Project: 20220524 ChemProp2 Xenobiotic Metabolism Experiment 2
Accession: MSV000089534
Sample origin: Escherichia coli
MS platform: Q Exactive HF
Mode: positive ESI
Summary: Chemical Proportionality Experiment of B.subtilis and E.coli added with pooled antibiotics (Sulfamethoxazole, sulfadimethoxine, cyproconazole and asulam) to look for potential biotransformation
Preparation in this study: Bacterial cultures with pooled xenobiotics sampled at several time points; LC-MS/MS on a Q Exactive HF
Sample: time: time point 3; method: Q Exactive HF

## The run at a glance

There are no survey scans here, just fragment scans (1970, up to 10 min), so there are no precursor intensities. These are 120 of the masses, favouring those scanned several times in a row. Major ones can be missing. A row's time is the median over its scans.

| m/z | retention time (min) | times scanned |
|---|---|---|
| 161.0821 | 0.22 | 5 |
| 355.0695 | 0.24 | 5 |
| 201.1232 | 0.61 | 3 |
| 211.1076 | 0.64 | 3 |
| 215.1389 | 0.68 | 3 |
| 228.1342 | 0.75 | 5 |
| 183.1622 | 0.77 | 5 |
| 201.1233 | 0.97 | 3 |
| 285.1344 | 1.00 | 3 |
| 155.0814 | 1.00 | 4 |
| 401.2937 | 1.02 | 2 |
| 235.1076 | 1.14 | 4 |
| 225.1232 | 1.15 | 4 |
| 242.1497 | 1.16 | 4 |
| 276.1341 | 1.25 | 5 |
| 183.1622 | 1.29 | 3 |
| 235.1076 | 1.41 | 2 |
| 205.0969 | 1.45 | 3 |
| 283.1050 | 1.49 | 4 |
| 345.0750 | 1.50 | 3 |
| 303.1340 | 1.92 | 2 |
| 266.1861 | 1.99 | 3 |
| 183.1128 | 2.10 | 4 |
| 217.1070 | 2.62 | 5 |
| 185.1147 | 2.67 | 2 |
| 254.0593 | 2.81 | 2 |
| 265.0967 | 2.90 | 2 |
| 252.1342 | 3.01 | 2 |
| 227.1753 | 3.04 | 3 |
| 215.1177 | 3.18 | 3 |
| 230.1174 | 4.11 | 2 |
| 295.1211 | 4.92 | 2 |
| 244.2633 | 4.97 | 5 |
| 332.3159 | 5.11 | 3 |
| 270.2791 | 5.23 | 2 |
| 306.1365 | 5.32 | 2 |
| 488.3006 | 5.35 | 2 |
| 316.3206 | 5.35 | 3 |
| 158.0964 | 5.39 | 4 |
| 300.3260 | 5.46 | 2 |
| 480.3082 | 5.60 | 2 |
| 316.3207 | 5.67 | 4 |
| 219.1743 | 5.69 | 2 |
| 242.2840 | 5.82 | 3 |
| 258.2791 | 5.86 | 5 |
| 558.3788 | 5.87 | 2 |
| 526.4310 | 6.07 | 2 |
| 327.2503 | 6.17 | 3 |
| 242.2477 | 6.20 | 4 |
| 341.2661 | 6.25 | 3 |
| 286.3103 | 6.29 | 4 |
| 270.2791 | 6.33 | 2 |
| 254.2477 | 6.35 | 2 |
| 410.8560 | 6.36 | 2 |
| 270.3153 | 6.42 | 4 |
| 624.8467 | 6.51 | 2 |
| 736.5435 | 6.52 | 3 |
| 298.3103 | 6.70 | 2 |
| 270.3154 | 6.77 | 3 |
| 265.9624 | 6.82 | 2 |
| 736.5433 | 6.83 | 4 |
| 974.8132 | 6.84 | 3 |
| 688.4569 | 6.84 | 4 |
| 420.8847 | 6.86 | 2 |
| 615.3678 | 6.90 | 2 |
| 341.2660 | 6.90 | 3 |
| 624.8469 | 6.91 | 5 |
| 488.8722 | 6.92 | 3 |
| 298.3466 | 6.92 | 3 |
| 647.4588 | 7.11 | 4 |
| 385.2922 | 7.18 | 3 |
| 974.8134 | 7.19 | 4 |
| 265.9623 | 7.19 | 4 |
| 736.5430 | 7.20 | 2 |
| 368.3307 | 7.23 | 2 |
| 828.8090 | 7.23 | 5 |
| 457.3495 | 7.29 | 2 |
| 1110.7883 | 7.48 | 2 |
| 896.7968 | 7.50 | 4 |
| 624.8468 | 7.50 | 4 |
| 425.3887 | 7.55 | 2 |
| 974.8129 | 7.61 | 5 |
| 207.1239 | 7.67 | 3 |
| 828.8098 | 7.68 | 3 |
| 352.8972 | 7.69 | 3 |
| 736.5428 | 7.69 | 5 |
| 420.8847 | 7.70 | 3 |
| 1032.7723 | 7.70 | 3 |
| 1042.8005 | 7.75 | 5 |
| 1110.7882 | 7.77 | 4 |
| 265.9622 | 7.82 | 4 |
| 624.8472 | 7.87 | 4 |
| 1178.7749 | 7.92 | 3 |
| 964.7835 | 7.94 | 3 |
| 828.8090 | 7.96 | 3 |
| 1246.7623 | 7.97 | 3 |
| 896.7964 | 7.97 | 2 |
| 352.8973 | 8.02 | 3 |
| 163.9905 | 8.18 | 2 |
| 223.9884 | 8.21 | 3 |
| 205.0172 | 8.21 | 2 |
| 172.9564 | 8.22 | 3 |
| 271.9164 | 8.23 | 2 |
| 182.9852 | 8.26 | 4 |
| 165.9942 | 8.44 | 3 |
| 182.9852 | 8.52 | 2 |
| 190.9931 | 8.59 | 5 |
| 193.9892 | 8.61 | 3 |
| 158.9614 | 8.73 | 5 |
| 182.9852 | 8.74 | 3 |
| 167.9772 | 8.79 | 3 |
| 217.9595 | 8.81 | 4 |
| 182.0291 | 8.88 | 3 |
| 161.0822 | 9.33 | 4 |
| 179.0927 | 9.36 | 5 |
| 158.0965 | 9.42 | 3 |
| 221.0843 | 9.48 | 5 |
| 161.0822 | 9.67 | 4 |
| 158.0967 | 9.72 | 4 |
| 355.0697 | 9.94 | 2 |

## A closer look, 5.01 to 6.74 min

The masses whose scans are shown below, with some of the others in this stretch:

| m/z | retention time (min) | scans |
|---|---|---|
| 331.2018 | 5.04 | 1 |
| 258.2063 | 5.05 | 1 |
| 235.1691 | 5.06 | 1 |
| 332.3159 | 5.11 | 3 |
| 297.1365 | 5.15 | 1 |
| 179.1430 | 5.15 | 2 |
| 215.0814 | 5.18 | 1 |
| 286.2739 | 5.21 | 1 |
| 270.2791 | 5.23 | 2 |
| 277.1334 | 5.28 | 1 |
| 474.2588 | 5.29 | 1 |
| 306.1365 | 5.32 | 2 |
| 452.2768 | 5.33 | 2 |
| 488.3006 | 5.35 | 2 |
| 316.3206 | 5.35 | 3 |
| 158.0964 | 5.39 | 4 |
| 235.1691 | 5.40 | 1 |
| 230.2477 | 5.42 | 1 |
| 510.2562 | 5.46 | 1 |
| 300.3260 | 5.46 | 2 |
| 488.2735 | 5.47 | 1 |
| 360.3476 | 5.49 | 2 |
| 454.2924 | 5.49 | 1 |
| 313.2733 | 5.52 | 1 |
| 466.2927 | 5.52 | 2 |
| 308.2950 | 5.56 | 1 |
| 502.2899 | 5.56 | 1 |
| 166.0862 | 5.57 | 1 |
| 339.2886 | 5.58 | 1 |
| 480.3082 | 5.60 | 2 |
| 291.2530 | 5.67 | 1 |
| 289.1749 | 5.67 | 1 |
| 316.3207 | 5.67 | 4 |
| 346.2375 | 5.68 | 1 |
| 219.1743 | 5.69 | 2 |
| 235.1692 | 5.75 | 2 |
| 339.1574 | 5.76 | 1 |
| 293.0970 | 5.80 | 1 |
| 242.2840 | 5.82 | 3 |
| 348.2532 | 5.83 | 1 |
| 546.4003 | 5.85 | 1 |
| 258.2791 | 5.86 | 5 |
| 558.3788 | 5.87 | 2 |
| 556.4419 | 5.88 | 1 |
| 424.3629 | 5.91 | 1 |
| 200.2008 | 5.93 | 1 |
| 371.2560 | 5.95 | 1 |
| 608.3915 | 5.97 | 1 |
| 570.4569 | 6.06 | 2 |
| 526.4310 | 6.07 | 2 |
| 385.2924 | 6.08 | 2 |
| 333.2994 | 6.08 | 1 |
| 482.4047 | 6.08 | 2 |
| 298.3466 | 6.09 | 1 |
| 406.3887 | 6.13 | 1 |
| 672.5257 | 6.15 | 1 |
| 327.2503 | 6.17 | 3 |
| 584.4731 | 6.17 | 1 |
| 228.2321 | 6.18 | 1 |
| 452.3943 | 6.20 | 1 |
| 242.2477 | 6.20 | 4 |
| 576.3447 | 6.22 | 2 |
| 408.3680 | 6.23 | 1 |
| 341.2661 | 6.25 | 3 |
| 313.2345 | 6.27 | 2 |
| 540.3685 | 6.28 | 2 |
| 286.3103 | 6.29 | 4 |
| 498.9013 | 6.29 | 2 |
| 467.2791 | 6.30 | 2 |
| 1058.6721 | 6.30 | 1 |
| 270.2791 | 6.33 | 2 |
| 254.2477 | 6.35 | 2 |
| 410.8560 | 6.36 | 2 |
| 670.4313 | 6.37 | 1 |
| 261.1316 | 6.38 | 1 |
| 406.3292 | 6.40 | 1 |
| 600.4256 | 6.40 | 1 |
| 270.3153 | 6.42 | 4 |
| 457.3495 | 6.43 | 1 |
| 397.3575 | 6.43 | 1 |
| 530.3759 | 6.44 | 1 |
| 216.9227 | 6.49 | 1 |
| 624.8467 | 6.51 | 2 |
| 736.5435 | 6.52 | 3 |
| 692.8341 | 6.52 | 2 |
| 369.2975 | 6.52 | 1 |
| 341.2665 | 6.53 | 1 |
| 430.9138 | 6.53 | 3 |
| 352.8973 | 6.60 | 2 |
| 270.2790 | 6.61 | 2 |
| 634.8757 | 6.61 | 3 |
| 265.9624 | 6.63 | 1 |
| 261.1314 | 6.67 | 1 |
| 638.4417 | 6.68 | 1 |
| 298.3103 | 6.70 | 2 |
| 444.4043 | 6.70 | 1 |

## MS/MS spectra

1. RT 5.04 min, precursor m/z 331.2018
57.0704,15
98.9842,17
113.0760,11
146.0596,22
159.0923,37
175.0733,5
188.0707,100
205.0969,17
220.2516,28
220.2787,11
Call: Likely Trp-C8:0, CCCCCCCC(=O)NC(Cc1c[nH]c2ccccc12)C(=O)O (C19H26N2O3, [M+H]+). Likely class: Carboxylic acids and derivatives.
Structure candidates for C19H26N2O3 [M+H]+, most likely first: Trp-C8:0, CCCCCCCC(=O)NC(Cc1c[nH]c2ccccc12)C(=O)O: 79%; something else: 21%
Annotated peaks: m/z 205.0969 C11H13N2O2+ (*NC(Cc1c[nH]c2ccccc12)C(=O)O); m/z 188.0707 C11H10NO2+ (*C(Cc1c[nH]c2ccccc12)C(=O)O); m/z 159.0923 C10H11N2+ tryptophan immonium; m/z 146.0596 C9H8NO+; m/z 57.0704 C4H9+ (*CCCC)

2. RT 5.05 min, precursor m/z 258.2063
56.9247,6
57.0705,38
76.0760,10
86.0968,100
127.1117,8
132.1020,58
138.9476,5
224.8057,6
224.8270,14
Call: Tentatively Leu-C8:0, CCCCCCCC(=O)NC(CC(C)C)C(=O)O or a related isomer (C14H27NO3, [M+H]+).
Annotated peaks: m/z 132.1020 C6H14NO2+; m/z 127.1117 C8H15O+; m/z 86.0968 C5H12N+; m/z 76.0760 C3H10NO+; m/z 57.0705 C4H9+

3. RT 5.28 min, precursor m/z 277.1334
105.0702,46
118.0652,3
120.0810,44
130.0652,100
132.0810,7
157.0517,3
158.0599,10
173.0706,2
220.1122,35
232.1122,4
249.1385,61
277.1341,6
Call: Composition C18H17N2O+; not identified further.
Annotated peaks: m/z 277.1341 C18H17N2O+ (precursor); m/z 249.1385 C17H17N2+; m/z 220.1122 C16H14N+; m/z 158.0599 C10H8NO+; m/z 132.0810 C9H10N+; m/z 130.0652 C9H8N+; m/z 120.0810 C8H10N+; m/z 105.0702 C8H9+

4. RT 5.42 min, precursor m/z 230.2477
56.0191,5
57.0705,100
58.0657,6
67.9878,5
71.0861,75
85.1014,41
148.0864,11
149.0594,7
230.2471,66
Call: Composition C14H32NO+; not identified further.
Annotated peaks: m/z 230.2471 C14H32NO+ (precursor); m/z 85.1014 C6H13+; m/z 71.0861 C5H11+; m/z 58.0657 C3H8N+; m/z 57.0705 C4H9+

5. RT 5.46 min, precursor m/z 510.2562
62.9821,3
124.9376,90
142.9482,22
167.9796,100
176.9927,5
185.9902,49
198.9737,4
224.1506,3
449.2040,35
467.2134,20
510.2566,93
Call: Ranked ion formulas (unconfirmed): C23H46NO5P2S+, score 0.17.

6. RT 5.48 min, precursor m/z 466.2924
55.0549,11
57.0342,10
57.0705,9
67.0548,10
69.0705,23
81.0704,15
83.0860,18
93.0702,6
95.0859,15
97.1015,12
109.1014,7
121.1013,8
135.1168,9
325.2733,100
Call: lysophosphatidylethanolamine; LPE 17:1; C22H44NO7P; [M+H]+.
Annotated peaks: m/z 325.2733 C20H37O3+; m/z 135.1168 C10H15+; m/z 121.1013 C9H13+; m/z 109.1014 C8H13+; m/z 97.1015 C7H13+; m/z 95.0859 C7H11+; m/z 93.0702 C7H9+; m/z 83.0860 C6H11+; m/z 81.0704 C6H9+; m/z 69.0705 C5H9+; m/z 67.0548 C5H7+; m/z 57.0705 C4H9+; m/z 57.0342 C3H5O+; m/z 55.0549 C4H7+

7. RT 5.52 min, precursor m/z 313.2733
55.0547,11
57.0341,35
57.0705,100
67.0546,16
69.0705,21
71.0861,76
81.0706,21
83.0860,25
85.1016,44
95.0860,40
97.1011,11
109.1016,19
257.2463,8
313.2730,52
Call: Composition C19H37O3+; not identified further. Likely class: Glycerolipids. May be an in-source fragment.
Annotated peaks: m/z 313.2730 C19H37O3+ (precursor); m/z 109.1016 C8H13+; m/z 97.1011 C7H13+; m/z 95.0860 C7H11+; m/z 85.1016 C6H13+; m/z 83.0860 C6H11+; m/z 81.0706 C6H9+; m/z 71.0861 C5H11+; m/z 69.0705 C5H9+; m/z 67.0546 C5H7+; m/z 57.0705 C4H9+; m/z 57.0341 C3H5O+; m/z 55.0547 C4H7+

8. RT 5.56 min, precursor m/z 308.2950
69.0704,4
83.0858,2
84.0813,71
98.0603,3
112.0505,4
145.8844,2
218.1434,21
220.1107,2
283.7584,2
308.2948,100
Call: Ion C20H38NO+, likely [M+H]+ of C20H37NO; structure open.
Annotated peaks: m/z 308.2948 C20H38NO+ (precursor); m/z 98.0603 C5H8NO+; m/z 84.0813 C5H10N+; m/z 69.0704 C5H9+

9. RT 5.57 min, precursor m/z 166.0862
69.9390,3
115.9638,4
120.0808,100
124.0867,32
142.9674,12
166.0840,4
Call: Ion C9H12NO2+, likely [M+H]+ of C9H11NO2; structure open.
Structure candidates for C9H11NO2 [M+H]+, most likely first: Phenylalanine, NC(Cc1ccccc1)C(=O)O: 22%; something else: 78%
Annotated peaks: m/z 120.0808 C8H10N+

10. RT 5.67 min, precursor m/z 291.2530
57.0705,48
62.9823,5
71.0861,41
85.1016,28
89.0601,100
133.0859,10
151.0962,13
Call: Ion C16H35O4+, likely [M+H]+ of C16H34O4; structure open.
Structure candidates for C16H34O4 [M+H]+, most likely first: 2-[2-(2-decoxyethoxy)ethoxy]ethanol, CCCCCCCCCCOCCOCCOCCO: 54%; something else: 46%
Annotated peaks: m/z 151.0962 C6H15O4+; m/z 85.1016 C6H13+; m/z 71.0861 C5H11+; m/z 57.0705 C4H9+

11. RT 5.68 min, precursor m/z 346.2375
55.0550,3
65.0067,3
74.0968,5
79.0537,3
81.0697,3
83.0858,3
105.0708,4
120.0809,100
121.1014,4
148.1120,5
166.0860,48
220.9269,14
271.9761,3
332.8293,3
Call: Ion C21H32NO3+, likely [M+H]+ of C21H31NO3; structure open.
Annotated peaks: m/z 166.0860 C9H12NO2+; m/z 148.1120 C10H14N+; m/z 120.0809 C8H10N+; m/z 105.0708 C8H9+; m/z 74.0968 C4H12N+

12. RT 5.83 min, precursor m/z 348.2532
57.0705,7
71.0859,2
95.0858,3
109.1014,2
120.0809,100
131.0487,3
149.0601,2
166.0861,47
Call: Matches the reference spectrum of N-Dodecanoylphenylalanine. Formula C21H33NO3, ion [M+H]+, structure CCCCCCCCCCCC(=O)NC(Cc1ccccc1)C(=O)O. Chain isomers are possible.
Annotated peaks: m/z 166.0861 C9H12NO2+; m/z 149.0601 C9H9O2+; m/z 131.0487 C9H7O+; m/z 120.0809 C8H10N+; m/z 109.1014 C8H13+; m/z 95.0858 C7H11+; m/z 71.0859 C5H11+; m/z 57.0705 C4H9+

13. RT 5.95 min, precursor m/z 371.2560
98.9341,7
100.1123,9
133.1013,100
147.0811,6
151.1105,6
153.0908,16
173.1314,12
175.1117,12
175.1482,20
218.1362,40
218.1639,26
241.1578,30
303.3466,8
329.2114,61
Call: Composition C24H35O3+; not identified further.
Annotated peaks: m/z 329.2114 C21H29O3+; m/z 175.1482 C13H19+; m/z 175.1117 C12H15O+; m/z 153.0908 C9H13O2+; m/z 147.0811 C10H11O+; m/z 133.1013 C10H13+

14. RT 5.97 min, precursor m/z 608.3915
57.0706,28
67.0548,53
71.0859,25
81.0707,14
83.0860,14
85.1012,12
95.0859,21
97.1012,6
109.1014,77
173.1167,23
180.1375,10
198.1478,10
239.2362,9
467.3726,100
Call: Composition C30H59NO9P+; not identified further.
Annotated peaks: m/z 467.3726 C28H51O5+; m/z 239.2362 C16H31O+; m/z 180.1375 C11H18NO+; m/z 173.1167 C9H17O3+; m/z 109.1014 C8H13+; m/z 97.1012 C7H13+; m/z 95.0859 C7H11+; m/z 85.1012 C6H13+; m/z 83.0860 C6H11+; m/z 81.0707 C6H9+; m/z 71.0859 C5H11+; m/z 67.0548 C5H7+; m/z 57.0706 C4H9+

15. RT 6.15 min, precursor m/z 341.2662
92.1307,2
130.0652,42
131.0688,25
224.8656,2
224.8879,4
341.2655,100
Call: Composition C18H38NaO4+; not identified further. This ion alone may not settle the call.

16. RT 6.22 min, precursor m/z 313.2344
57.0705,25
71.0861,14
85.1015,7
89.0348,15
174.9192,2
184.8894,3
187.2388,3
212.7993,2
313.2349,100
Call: Ion C16H34NaO4+, likely [M+Na]+ of C16H34O4; structure open. This ion alone may not settle the call.
Annotated peaks: m/z 313.2349 C16H34NaO4+ (precursor); m/z 85.1015 C6H13+; m/z 71.0861 C5H11+; m/z 57.0705 C4H9+

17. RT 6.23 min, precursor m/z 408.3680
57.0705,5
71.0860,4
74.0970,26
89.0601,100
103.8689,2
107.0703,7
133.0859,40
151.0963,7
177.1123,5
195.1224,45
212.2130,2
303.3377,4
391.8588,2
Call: Composition C22H50NO5+; not identified further.
Annotated peaks: m/z 195.1224 C8H19O5+; m/z 151.0963 C6H15O4+; m/z 107.0703 C4H11O3+; m/z 57.0705 C4H9+

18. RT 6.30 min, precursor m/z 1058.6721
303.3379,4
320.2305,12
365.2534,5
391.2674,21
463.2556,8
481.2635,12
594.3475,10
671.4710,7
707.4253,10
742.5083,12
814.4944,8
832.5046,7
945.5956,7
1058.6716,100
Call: Ion C53H93N7NaO13+, likely [M+Na]+ of C53H93N7O13; structure open. Likely class: Peptidomimetics.

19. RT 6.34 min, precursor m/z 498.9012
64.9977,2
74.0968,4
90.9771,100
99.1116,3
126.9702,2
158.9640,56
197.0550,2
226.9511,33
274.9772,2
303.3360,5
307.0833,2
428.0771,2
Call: Reads as salt cluster ion.

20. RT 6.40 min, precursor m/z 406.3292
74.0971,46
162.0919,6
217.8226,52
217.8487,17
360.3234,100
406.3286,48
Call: Ion formula probably C23H45NNaO3+.
Annotated peaks: m/z 406.3286 C23H45NNaO3+ (precursor); m/z 360.3234 C22H43NNaO+; m/z 74.0971 C4H12N+

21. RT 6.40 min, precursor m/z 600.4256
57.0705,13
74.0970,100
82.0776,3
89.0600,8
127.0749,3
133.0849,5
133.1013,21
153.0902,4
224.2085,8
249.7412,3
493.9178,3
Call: Low-mass fragments fit 133.1013 C10H13+, 89.0600 C4H9O2+, 74.0970 C4H12N+.

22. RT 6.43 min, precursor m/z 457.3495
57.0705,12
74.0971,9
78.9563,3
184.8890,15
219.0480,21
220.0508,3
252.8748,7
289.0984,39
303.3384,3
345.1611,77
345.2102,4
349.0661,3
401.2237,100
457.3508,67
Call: Ion formula probably C24H50NaO6+. This ion alone may not settle the call. Some main peaks are unassigned, so the spectrum may be mixed.

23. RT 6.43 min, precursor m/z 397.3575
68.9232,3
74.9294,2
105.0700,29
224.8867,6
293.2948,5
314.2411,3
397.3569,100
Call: Composition C27H45N2+; not identified further.
Annotated peaks: m/z 397.3569 C27H45N2+ (precursor); m/z 293.2948 C19H37N2+; m/z 105.0700 C8H9+

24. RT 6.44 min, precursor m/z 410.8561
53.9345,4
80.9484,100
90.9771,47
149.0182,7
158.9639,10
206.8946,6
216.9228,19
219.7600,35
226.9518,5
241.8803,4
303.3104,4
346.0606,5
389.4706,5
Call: Reads as inorganic or metal-containing ion.

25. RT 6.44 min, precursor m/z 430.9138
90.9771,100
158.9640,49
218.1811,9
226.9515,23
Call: Reads as salt cluster ion.

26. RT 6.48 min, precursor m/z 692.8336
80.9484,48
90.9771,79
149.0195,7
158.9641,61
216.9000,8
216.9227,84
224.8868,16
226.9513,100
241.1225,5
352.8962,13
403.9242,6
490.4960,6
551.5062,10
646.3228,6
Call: Reads as inorganic or metal-containing ion.

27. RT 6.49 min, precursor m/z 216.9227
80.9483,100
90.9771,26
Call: Probably not a sample metabolite as such: salt cluster ion, C2H2O4ClNa4+.

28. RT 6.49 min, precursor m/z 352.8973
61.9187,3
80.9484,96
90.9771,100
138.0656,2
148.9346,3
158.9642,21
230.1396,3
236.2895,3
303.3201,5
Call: Reads as inorganic or metal-containing ion.

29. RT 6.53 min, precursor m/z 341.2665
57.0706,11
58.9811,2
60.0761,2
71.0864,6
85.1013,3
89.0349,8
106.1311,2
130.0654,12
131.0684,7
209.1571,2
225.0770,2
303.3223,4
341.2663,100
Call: Composition C18H38NaO4+; not identified further. This ion alone may not settle the call.

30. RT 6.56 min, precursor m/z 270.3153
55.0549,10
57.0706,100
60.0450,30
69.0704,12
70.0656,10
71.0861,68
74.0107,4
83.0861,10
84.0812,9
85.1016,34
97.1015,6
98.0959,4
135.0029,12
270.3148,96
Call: Composition C18H40N+; not identified further.
Annotated peaks: m/z 270.3148 C18H40N+ (precursor); m/z 97.1015 C7H13+; m/z 85.1016 C6H13+; m/z 83.0861 C6H11+; m/z 71.0861 C5H11+; m/z 69.0704 C5H9+; m/z 57.0706 C4H9+; m/z 55.0549 C4H7+

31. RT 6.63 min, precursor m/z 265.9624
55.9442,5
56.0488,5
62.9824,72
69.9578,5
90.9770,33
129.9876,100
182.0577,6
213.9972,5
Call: Reads as inorganic or metal-containing ion.

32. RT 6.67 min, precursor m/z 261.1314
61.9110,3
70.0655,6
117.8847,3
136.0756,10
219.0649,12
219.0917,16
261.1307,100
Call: Low-mass fragments fit 136.0756 C8H10NO+, 70.0655 C4H8N+. Possible markers: 136.0756 (tyrosine immonium), 70.0655 (proline immonium).

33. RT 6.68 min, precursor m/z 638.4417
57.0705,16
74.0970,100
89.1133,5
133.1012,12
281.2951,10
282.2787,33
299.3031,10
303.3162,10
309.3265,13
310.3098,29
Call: Low-mass fragments fit 133.1012 C10H13+, 74.0970 C4H12N+, 57.0705 C4H9+.

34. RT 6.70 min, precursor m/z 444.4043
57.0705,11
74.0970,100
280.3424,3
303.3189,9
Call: Composition C26H54NO4+; not identified further. This scan alone may not settle the call.
Structure candidates for C26H53NO4 [M+H]+, most likely first: (1-hydroxy-3-octadecoxypropan-2-yl) N-butylcarbamate, CCCCCCCCCCCCCCCCCCOCC(CO)OC(=O)NCCCC: 19%; something else: 81%
Annotated peaks: m/z 74.0970 C4H12N+; m/z 57.0705 C4H9+

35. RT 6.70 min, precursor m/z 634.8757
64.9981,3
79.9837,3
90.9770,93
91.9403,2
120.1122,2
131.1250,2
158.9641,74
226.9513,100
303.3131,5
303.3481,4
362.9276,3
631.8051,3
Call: Reads as salt cluster ion.

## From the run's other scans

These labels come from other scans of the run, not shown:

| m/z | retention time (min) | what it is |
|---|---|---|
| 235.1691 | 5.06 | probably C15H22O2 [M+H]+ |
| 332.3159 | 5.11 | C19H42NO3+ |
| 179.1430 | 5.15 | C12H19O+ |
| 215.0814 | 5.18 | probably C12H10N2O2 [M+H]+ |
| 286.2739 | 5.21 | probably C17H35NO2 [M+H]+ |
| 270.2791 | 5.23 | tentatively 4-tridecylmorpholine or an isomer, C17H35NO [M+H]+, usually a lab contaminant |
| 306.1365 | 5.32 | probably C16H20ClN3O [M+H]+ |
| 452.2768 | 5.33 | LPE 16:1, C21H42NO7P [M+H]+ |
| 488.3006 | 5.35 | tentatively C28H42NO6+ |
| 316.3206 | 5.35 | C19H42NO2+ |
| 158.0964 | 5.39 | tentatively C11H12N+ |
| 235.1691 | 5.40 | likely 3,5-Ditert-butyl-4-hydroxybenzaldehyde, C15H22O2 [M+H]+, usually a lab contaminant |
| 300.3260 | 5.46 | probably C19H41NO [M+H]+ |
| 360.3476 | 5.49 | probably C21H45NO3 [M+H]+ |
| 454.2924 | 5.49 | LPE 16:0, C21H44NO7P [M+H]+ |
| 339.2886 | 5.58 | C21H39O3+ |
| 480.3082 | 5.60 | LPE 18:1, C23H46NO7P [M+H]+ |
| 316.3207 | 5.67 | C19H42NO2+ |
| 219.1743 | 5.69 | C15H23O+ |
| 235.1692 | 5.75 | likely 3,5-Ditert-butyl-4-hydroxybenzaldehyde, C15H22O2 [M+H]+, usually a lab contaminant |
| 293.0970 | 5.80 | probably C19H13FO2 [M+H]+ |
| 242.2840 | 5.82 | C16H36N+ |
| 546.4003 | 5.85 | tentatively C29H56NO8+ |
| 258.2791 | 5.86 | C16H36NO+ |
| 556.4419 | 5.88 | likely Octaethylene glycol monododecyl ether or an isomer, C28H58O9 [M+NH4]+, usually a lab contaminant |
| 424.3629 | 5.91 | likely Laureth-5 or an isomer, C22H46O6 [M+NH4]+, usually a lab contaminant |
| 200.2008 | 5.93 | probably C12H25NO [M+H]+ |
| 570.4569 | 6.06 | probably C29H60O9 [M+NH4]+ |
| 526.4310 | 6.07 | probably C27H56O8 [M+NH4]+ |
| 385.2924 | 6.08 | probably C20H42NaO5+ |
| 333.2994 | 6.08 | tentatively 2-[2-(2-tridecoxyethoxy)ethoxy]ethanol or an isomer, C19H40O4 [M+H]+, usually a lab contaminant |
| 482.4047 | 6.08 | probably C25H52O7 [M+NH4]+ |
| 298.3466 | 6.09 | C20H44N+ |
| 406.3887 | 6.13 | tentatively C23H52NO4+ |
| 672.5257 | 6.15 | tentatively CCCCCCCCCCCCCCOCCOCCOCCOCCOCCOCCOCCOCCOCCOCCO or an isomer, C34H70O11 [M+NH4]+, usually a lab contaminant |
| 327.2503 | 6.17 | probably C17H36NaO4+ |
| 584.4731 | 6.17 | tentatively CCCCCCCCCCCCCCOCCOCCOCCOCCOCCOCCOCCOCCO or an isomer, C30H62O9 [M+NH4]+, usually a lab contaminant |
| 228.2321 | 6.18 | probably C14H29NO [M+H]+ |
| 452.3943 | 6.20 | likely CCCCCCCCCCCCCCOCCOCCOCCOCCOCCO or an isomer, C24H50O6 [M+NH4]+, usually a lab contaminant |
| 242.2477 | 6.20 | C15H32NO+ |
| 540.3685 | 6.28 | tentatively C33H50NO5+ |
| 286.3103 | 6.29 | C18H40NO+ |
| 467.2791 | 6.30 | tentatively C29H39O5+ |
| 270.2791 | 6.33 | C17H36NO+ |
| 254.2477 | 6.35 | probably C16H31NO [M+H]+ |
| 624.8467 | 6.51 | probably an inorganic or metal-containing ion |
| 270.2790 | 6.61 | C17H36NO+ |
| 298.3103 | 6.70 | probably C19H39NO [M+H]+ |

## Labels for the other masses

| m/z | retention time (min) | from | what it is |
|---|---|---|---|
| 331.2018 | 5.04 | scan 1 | likely Trp-C8:0, C19H26N2O3 [M+H]+ |
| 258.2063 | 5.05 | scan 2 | tentatively Leu-C8:0 or an isomer, C14H27NO3 [M+H]+ |
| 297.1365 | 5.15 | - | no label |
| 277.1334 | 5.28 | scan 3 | C18H17N2O+ |
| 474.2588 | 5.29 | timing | probably [M+Na]+ of the molecule that gives 452.2768 (LPE 16:1) |
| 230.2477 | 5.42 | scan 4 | C14H32NO+ |
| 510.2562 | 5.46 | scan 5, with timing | probably [M+2Na-H]+ of the molecule that gives 466.2927 (LPE 17:1) |
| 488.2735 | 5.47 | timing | probably [M+Na]+ of the molecule that gives 466.2927 (LPE 17:1) |
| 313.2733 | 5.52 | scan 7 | C19H37O3+ |
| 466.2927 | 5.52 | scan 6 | LPE 17:1, C22H44NO7P [M+H]+ |
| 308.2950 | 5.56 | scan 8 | probably C20H37NO [M+H]+ |
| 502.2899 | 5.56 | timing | probably [M+Na]+ of the molecule that gives 480.3082 (LPE 18:1) |
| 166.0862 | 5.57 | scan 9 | probably C9H11NO2 [M+H]+ |
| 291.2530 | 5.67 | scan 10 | probably C16H34O4 [M+H]+ |
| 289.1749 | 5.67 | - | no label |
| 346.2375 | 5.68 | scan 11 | probably C21H31NO3 [M+H]+ |
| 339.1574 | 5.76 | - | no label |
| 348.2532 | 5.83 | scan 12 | putatively N-Dodecanoylphenylalanine or an isomer, C21H33NO3 [M+H]+ |
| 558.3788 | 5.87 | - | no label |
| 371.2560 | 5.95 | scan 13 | C24H35O3+ |
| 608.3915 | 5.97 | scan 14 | C30H59NO9P+ |
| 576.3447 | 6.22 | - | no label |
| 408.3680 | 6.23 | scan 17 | C22H50NO5+, in a PEG-type series, so probably a contaminant |
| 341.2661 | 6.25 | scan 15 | probably C18H38NaO4+ |
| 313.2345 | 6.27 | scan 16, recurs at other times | probably C16H34O4 [M+Na]+ (perhaps background, or a peak's tail) |
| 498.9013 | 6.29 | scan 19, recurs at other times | probably a salt cluster ion (perhaps background, or a peak's tail) |
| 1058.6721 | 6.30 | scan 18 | probably C53H93N7O13 [M+Na]+ |
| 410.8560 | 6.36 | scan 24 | probably an inorganic or metal-containing ion |
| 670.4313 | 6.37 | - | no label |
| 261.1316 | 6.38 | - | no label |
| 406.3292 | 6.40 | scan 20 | tentatively C23H45NNaO3+ |
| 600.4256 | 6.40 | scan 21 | no label |
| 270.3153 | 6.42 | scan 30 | C18H40N+ |
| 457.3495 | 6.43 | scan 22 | tentatively C24H50NaO6+ (the spectrum may be mixed) |
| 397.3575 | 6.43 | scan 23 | C27H45N2+ |
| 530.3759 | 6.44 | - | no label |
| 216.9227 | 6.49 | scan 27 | probably a salt cluster ion |
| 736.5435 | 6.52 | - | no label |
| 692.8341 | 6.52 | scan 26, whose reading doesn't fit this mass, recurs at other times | no label (perhaps background, or a peak's tail) |
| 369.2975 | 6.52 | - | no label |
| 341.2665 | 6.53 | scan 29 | probably C18H38NaO4+ |
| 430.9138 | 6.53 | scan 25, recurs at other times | probably a salt cluster ion (perhaps background, or a peak's tail) |
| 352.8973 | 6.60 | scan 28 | probably an inorganic or metal-containing ion |
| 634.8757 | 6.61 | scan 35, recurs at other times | probably a salt cluster ion (perhaps background, or a peak's tail) |
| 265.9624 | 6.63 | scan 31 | probably an inorganic or metal-containing ion |
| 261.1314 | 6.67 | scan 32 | no label |
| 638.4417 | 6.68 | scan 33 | no label |
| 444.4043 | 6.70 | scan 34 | probably C26H54NO4+ |

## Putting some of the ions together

- At 5.33 min, 2 masses probably come from one molecule, LPE 16:1 (C21H42NO7P): 452.2768 [M+H]+ and 474.2588 [M+Na]+.
- At 5.52 min, 3 masses probably come from one molecule, LPE 17:1 (C22H44NO7P): 466.2927 [M+H]+, 488.2735 [M+Na]+ and 510.2562 [M+2Na-H]+.
- At 5.60 min, 2 masses probably come from one molecule, LPE 18:1 (C23H46NO7P): 480.3082 [M+H]+ and 502.2899 [M+Na]+.